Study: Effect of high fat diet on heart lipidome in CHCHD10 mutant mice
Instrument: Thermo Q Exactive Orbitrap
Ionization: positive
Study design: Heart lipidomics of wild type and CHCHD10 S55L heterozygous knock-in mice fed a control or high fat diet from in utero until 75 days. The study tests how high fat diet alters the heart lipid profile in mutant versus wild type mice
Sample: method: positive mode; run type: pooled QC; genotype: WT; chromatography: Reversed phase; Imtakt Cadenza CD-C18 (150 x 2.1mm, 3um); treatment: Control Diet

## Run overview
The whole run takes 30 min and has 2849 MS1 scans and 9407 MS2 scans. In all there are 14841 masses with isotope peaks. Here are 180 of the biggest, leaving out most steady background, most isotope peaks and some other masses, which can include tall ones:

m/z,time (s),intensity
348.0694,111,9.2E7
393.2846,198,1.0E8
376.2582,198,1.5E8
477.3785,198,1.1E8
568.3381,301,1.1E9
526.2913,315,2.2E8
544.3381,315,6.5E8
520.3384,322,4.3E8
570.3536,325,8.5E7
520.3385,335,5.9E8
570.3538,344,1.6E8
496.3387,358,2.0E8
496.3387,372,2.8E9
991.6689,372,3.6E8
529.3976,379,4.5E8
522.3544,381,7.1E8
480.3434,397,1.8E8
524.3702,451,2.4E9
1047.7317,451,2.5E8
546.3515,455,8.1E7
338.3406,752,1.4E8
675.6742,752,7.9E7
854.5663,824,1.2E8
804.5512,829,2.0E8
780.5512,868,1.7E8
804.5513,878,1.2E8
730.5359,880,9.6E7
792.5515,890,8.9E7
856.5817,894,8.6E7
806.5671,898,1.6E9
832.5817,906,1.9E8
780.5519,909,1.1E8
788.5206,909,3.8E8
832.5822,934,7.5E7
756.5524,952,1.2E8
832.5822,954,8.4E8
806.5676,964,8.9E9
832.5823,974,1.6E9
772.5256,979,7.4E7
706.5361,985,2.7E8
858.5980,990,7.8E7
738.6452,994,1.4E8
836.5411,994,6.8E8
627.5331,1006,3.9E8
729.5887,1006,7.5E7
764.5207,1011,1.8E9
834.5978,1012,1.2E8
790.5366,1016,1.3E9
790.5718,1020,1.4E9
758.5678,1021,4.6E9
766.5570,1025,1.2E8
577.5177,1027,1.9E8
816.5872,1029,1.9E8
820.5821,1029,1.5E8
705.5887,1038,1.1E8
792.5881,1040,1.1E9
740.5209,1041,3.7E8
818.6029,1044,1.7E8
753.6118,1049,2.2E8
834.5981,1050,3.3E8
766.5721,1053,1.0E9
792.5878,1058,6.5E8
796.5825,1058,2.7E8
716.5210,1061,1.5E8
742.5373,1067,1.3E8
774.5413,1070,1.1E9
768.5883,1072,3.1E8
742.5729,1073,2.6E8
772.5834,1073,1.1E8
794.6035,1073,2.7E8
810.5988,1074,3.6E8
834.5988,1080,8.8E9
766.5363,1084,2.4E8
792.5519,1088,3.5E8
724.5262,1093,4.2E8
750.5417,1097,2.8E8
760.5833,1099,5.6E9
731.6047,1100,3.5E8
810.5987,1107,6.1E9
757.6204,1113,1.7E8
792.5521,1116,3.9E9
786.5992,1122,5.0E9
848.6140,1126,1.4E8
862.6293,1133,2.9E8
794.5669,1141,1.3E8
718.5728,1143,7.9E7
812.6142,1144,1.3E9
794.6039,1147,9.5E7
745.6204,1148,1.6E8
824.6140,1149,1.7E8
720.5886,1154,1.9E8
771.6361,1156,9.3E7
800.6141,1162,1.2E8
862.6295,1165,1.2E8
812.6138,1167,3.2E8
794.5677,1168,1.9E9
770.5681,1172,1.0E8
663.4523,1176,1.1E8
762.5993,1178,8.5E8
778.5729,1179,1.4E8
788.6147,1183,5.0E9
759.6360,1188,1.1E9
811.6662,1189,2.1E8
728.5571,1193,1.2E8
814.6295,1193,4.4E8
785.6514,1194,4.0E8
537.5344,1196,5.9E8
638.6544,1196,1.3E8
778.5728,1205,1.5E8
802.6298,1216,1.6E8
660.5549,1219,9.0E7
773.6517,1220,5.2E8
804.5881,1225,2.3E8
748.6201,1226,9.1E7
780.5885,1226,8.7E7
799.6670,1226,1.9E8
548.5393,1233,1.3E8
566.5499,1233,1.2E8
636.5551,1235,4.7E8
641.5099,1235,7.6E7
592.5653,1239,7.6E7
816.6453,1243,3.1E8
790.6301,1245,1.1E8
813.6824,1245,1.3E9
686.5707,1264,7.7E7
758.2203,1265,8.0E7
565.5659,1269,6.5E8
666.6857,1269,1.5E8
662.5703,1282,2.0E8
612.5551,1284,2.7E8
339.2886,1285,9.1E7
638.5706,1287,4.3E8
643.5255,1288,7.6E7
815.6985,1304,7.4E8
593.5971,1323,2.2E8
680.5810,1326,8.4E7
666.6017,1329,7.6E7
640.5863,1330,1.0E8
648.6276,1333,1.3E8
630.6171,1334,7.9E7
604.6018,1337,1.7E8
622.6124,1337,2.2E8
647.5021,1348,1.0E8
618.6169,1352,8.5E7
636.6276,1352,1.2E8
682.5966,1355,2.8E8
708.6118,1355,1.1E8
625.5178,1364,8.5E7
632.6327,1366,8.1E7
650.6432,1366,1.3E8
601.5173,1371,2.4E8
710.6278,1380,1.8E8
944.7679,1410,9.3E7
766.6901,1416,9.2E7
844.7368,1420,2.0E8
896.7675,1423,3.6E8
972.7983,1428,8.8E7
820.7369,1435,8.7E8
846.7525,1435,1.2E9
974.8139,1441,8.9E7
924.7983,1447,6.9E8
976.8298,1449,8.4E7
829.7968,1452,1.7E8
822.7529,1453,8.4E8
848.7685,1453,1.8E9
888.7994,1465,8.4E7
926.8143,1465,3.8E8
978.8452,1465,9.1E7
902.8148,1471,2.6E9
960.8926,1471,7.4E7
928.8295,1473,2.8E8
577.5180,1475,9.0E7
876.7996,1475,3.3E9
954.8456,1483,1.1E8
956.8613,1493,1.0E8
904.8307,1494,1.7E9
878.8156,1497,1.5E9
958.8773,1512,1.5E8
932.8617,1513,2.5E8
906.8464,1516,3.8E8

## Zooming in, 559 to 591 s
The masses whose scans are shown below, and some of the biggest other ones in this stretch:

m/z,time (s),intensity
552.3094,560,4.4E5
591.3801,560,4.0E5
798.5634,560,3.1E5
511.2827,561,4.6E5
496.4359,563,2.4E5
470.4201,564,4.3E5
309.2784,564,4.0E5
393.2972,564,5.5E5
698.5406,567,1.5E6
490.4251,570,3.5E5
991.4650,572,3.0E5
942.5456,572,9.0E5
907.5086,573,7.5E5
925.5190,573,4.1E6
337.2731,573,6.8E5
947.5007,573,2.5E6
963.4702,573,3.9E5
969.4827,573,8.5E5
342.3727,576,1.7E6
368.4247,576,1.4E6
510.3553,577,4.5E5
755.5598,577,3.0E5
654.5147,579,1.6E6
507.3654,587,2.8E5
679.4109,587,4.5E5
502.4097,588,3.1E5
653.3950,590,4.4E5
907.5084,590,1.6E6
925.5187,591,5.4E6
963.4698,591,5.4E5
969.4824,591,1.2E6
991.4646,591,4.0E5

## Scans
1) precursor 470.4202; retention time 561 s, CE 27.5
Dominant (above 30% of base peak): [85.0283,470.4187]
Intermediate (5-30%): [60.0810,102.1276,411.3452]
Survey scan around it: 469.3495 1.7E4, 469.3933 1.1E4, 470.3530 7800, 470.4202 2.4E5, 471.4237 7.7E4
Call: Level 3: CAR 21:0 | C28H55NO4 | [M+H]+.
Peak assignments: 60.0810 C3H10N+; 85.0283 C4H5O2+; 102.1276 C6H16N+; 411.3452 C25H47O4+ (loss of C3H9N); 470.4187 precursor

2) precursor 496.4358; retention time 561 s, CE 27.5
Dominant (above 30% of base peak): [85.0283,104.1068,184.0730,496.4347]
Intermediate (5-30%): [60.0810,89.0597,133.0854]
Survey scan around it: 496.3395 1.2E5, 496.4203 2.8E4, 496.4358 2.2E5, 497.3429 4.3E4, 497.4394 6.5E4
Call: Low-mass fragments fit 133.0854 C6H13O3+, 104.1068 C5H14NO+, 89.0597 C4H9O2+, 85.0283 C4H5O2+, 60.0810 C3H10N+. Commonly read as 104.1068 (choline), 89.0597 (polyethylene glycol unit), 85.0283 (the acylcarnitine marker), though other structures fit.

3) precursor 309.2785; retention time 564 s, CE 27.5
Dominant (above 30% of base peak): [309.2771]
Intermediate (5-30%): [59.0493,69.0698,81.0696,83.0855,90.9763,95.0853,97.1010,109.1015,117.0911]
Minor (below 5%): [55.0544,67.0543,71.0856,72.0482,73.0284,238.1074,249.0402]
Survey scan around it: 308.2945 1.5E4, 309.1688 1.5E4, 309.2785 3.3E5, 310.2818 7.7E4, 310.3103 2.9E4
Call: The ion is C20H37O2+. Estimated probability 0.99.
Peak assignments: 55.0544 C4H7+; 59.0493 C3H7O+; 67.0543 C5H7+; 69.0698 C5H9+; 71.0856 C5H11+; 73.0284 C3H5O2+; 81.0696 C6H9+; 83.0855 C6H11+; 95.0853 C7H11+; 97.1010 C7H13+; 109.1015 C8H13+; 117.0911 C6H13O2+; 309.2771 precursor

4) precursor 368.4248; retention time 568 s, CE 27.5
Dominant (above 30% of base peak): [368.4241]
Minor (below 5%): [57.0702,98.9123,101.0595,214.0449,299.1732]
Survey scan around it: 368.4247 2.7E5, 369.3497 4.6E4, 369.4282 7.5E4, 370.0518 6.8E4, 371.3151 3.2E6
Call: Best ion formula, uncertain: C25H54N+.

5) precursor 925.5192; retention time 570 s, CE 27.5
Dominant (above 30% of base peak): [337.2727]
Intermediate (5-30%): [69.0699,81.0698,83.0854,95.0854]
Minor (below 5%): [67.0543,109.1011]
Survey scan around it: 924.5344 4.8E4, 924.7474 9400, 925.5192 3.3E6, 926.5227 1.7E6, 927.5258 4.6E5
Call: [M+H]+ of C45H82O15P2; a weak lead is CCCCCC=CCC=CCCCCCCCC(=O)OCC(O)COP(=O)(O)OCC(O)COP(=O)(O)OCC(O)COC(=O)CCCCCCCC=CCC=CCCCCC or something close to it. Estimated probability 0.68.
Peak assignments: 67.0543 C5H7+; 69.0699 C5H9+; 81.0698 C6H9+; 83.0854 C6H11+; 95.0854 C7H11+; 109.1011 C8H13+; 337.2727 C21H37O3+

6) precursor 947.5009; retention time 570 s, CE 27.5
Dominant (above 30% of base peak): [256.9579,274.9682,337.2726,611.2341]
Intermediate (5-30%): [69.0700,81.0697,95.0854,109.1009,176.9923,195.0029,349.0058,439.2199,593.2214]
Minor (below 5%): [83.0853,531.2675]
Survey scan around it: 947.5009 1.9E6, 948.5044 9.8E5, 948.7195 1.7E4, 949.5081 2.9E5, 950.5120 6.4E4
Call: Elutes with scan 5, and the two masses fit one molecule, C45H82O15P2, as [M+H]+ there and [M+Na]+ here. [M+Na]+ of C45H82O15P2; a weak lead is CCCCCC=CCC=CCCCCCCCC(=O)OCC(O)COP(=O)(O)OCC(O)COP(=O)(O)OCC(O)COC(=O)CCCCCCCC=CCC=CCCCCC or something close to it. Estimated probability 0.63.
Peak assignments: 69.0700 C5H9+; 81.0697 C6H9+; 83.0853 C6H11+; 95.0854 C7H11+; 109.1009 C8H13+; 176.9923 C3H7NaO5P+; 195.0029 C3H9NaO6P+; 256.9579 C3H8NaO8P2+; 274.9682 C3H10NaO9P2+; 337.2726 C21H37O3+; 349.0058 C6H16NaO11P2+; 531.2675 C24H45NaO9P+; 611.2341 C24H46NaO12P2+

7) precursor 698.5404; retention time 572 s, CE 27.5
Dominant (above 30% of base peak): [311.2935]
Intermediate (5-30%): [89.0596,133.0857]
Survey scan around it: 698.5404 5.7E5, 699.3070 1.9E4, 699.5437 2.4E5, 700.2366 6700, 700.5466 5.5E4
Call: [M+NH4]+ of C36H72O11; probably CCCCCCCCCCCCCCCCCC(=O)OCCOCCOCCOCCOCCOCCOCCOCCOCCO or a near isomer. Estimated probability 0.73.
Peak assignments: 89.0596 C4H9O2+; 133.0857 C6H13O3+; 311.2935 C20H39O2+

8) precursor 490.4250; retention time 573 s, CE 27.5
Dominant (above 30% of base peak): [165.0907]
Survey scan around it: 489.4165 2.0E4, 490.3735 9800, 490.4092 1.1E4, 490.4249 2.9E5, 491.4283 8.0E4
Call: The ion is C31H56NO3+. Estimated probability 0.96.
Peak assignments: 165.0907 C10H13O2+

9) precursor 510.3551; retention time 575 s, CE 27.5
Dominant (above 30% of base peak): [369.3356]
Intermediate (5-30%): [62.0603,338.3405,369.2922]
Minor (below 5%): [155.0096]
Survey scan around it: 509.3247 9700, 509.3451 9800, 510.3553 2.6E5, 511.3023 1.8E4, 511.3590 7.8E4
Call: Lipid: LPE 20:0 (C25H52NO7P, [M+H]+). The spectrum gives chain length, not branching or attachment site.
Peak assignments: 62.0603 C2H8NO+; 155.0096 C3H8O5P+; 338.3405 C22H44NO+; 369.3356 C23H45O3+

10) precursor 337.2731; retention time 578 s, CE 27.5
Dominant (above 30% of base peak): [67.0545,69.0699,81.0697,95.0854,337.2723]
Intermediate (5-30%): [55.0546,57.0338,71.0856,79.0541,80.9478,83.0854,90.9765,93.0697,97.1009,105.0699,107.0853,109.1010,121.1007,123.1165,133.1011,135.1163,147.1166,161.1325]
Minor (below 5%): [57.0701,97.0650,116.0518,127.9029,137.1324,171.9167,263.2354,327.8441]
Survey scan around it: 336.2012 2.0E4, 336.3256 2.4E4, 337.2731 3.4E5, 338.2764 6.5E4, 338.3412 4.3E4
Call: Elutes with scan 5, which has this ion among its fragments, so it may be a piece formed before the scan. Without that clue: The ion is C21H37O3+. Estimated probability 1.00.
Peak assignments: 55.0546 C4H7+; 57.0338 C3H5O+; 57.0701 C4H9+; 67.0545 C5H7+; 69.0699 C5H9+; 71.0856 C5H11+; 79.0541 C6H7+; 81.0697 C6H9+; 83.0854 C6H11+; 93.0697 C7H9+; 95.0854 C7H11+; 97.0650 C6H9O+; 97.1009 C7H13+; 105.0699 C8H9+; 107.0853 C8H11+; 109.1010 C8H13+; 121.1007 C9H13+; 123.1165 C9H15+; 133.1011 C10H13+; 135.1163 C10H15+; 137.1324 C10H17+; 147.1166 C11H15+; 161.1325 C12H17+; 337.2723 precursor

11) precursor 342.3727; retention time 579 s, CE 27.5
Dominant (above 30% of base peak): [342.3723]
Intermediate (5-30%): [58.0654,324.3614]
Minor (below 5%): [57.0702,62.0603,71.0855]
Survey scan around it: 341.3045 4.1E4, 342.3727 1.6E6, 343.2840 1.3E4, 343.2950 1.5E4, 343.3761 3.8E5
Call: Ion C22H48NO+, likely [M+H]+ of C22H47NO; structure open. Estimated probability 0.71. Class: Organonitrogen compounds.
Peak assignments: 57.0702 C4H9+; 58.0654 C3H8N+; 62.0603 C2H8NO+; 71.0855 C5H11+; 324.3614 C22H46N+ (loss of H2O); 342.3723 precursor

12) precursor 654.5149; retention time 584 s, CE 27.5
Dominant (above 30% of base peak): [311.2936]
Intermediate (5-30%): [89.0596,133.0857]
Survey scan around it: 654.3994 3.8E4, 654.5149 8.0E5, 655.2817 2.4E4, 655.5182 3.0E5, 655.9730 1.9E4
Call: [M+NH4]+ of C34H68O10; probably CCCCCCCCCCCCCCCCCC(=O)OCCOCCOCCOCCOCCOCCOCCOCCO or a near isomer. Estimated probability 0.74.
Peak assignments: 311.2936 C20H39O2+

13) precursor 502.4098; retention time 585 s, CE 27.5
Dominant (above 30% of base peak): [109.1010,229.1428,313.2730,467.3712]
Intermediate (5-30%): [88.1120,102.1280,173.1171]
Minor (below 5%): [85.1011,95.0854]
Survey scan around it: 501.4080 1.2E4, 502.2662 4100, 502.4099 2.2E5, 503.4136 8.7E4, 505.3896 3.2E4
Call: Best ion formula, uncertain: C28H56NO6+.
Peak assignments: 85.1011 C6H13+; 95.0854 C7H11+; 109.1010 C8H13+; 173.1171 C9H17O3+; 229.1428 C12H21O4+; 313.2730 C19H37O3+; 467.3712 C28H51O5+ (loss of H2O + NH3)

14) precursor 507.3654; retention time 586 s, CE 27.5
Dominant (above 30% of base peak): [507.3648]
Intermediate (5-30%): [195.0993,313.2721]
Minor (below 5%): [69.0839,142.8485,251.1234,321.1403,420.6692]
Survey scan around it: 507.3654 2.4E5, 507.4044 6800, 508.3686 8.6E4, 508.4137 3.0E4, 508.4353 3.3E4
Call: Best ion formula, uncertain: C28H52NaO6+. A better scan would help confirm this. Estimated probability 0.69.
Peak assignments: 195.0993 C9H16NaO3+; 313.2721 C19H37O3+; 507.3648 precursor

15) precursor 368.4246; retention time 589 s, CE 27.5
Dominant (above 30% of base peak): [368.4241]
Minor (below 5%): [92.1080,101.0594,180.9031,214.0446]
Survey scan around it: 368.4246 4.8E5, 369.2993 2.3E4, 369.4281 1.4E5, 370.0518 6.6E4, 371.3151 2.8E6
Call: Best ion formula, uncertain: C25H54N+.

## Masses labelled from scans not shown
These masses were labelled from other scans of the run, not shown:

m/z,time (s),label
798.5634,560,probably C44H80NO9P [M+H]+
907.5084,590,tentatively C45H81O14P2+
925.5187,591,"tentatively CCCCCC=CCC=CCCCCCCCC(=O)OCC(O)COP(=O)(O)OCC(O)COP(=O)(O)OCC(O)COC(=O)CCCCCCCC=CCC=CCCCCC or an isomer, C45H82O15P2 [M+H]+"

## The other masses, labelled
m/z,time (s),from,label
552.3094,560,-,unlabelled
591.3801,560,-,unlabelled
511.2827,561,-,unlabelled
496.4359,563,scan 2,unlabelled
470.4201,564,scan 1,"CAR 21:0, C28H55NO4 [M+H]+"
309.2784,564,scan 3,C20H37O2+
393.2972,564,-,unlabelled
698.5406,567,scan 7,"likely CCCCCCCCCCCCCCCCCC(=O)OCCOCCOCCOCCOCCOCCOCCOCCOCCO or an isomer, C36H72O11 [M+NH4]+, usually a lab contaminant"
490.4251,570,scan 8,C31H56NO3+
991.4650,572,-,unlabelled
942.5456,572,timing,probably [M+NH4]+ of the molecule that gives 925.5190 (C45H82O15P2)
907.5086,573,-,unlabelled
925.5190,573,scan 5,"tentatively CCCCCC=CCC=CCCCCCCCC(=O)OCC(O)COP(=O)(O)OCC(O)COP(=O)(O)OCC(O)COC(=O)CCCCCCCC=CCC=CCCCCC or an isomer, C45H82O15P2 [M+H]+"
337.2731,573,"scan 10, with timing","C21H37O3+, probably an in-source fragment of the molecule that gives 925.5190 (C45H82O15P2)"
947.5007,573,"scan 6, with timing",probably [M+Na]+ of the molecule that gives 925.5190 (C45H82O15P2)
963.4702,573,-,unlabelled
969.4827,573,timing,probably [M+2Na-H]+ of the molecule that gives 925.5190 (C45H82O15P2)
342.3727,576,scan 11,probably C22H47NO [M+H]+
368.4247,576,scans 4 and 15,tentatively C25H54N+
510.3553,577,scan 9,"LPE 20:0, C25H52NO7P [M+H]+"
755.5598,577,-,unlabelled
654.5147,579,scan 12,"likely CCCCCCCCCCCCCCCCCC(=O)OCCOCCOCCOCCOCCOCCOCCOCCO or an isomer, C34H68O10 [M+NH4]+, usually a lab contaminant"
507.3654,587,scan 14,tentatively C28H52NaO6+
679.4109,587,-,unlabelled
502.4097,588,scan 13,tentatively C28H56NO6+
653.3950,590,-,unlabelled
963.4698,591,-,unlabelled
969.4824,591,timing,probably [M+2Na-H]+ of the molecule that gives 925.5187 (C45H82O15P2)
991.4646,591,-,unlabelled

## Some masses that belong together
- At 573 s, 5 masses probably come from one molecule, tentatively CCCCCC=CCC=CCCCCCCCC(=O)OCC(O)COP(=O)(O)OCC(O)COP(=O)(O)OCC(O)COC(=O)CCCCCCCC=CCC=CCCCCC or an isomer (C45H82O15P2): 925.5190 [M+H]+, 947.5007 [M+Na]+, 942.5456 [M+NH4]+, 969.4827 [M+2Na-H]+ and 337.2731 fragment.
- At 591 s, 2 masses probably come from one molecule, tentatively CCCCCC=CCC=CCCCCCCCC(=O)OCC(O)COP(=O)(O)OCC(O)COP(=O)(O)OCC(O)COC(=O)CCCCCCCC=CCC=CCCCCC or an isomer (C45H82O15P2): 925.5187 [M+H]+ and 969.4824 [M+2Na-H]+.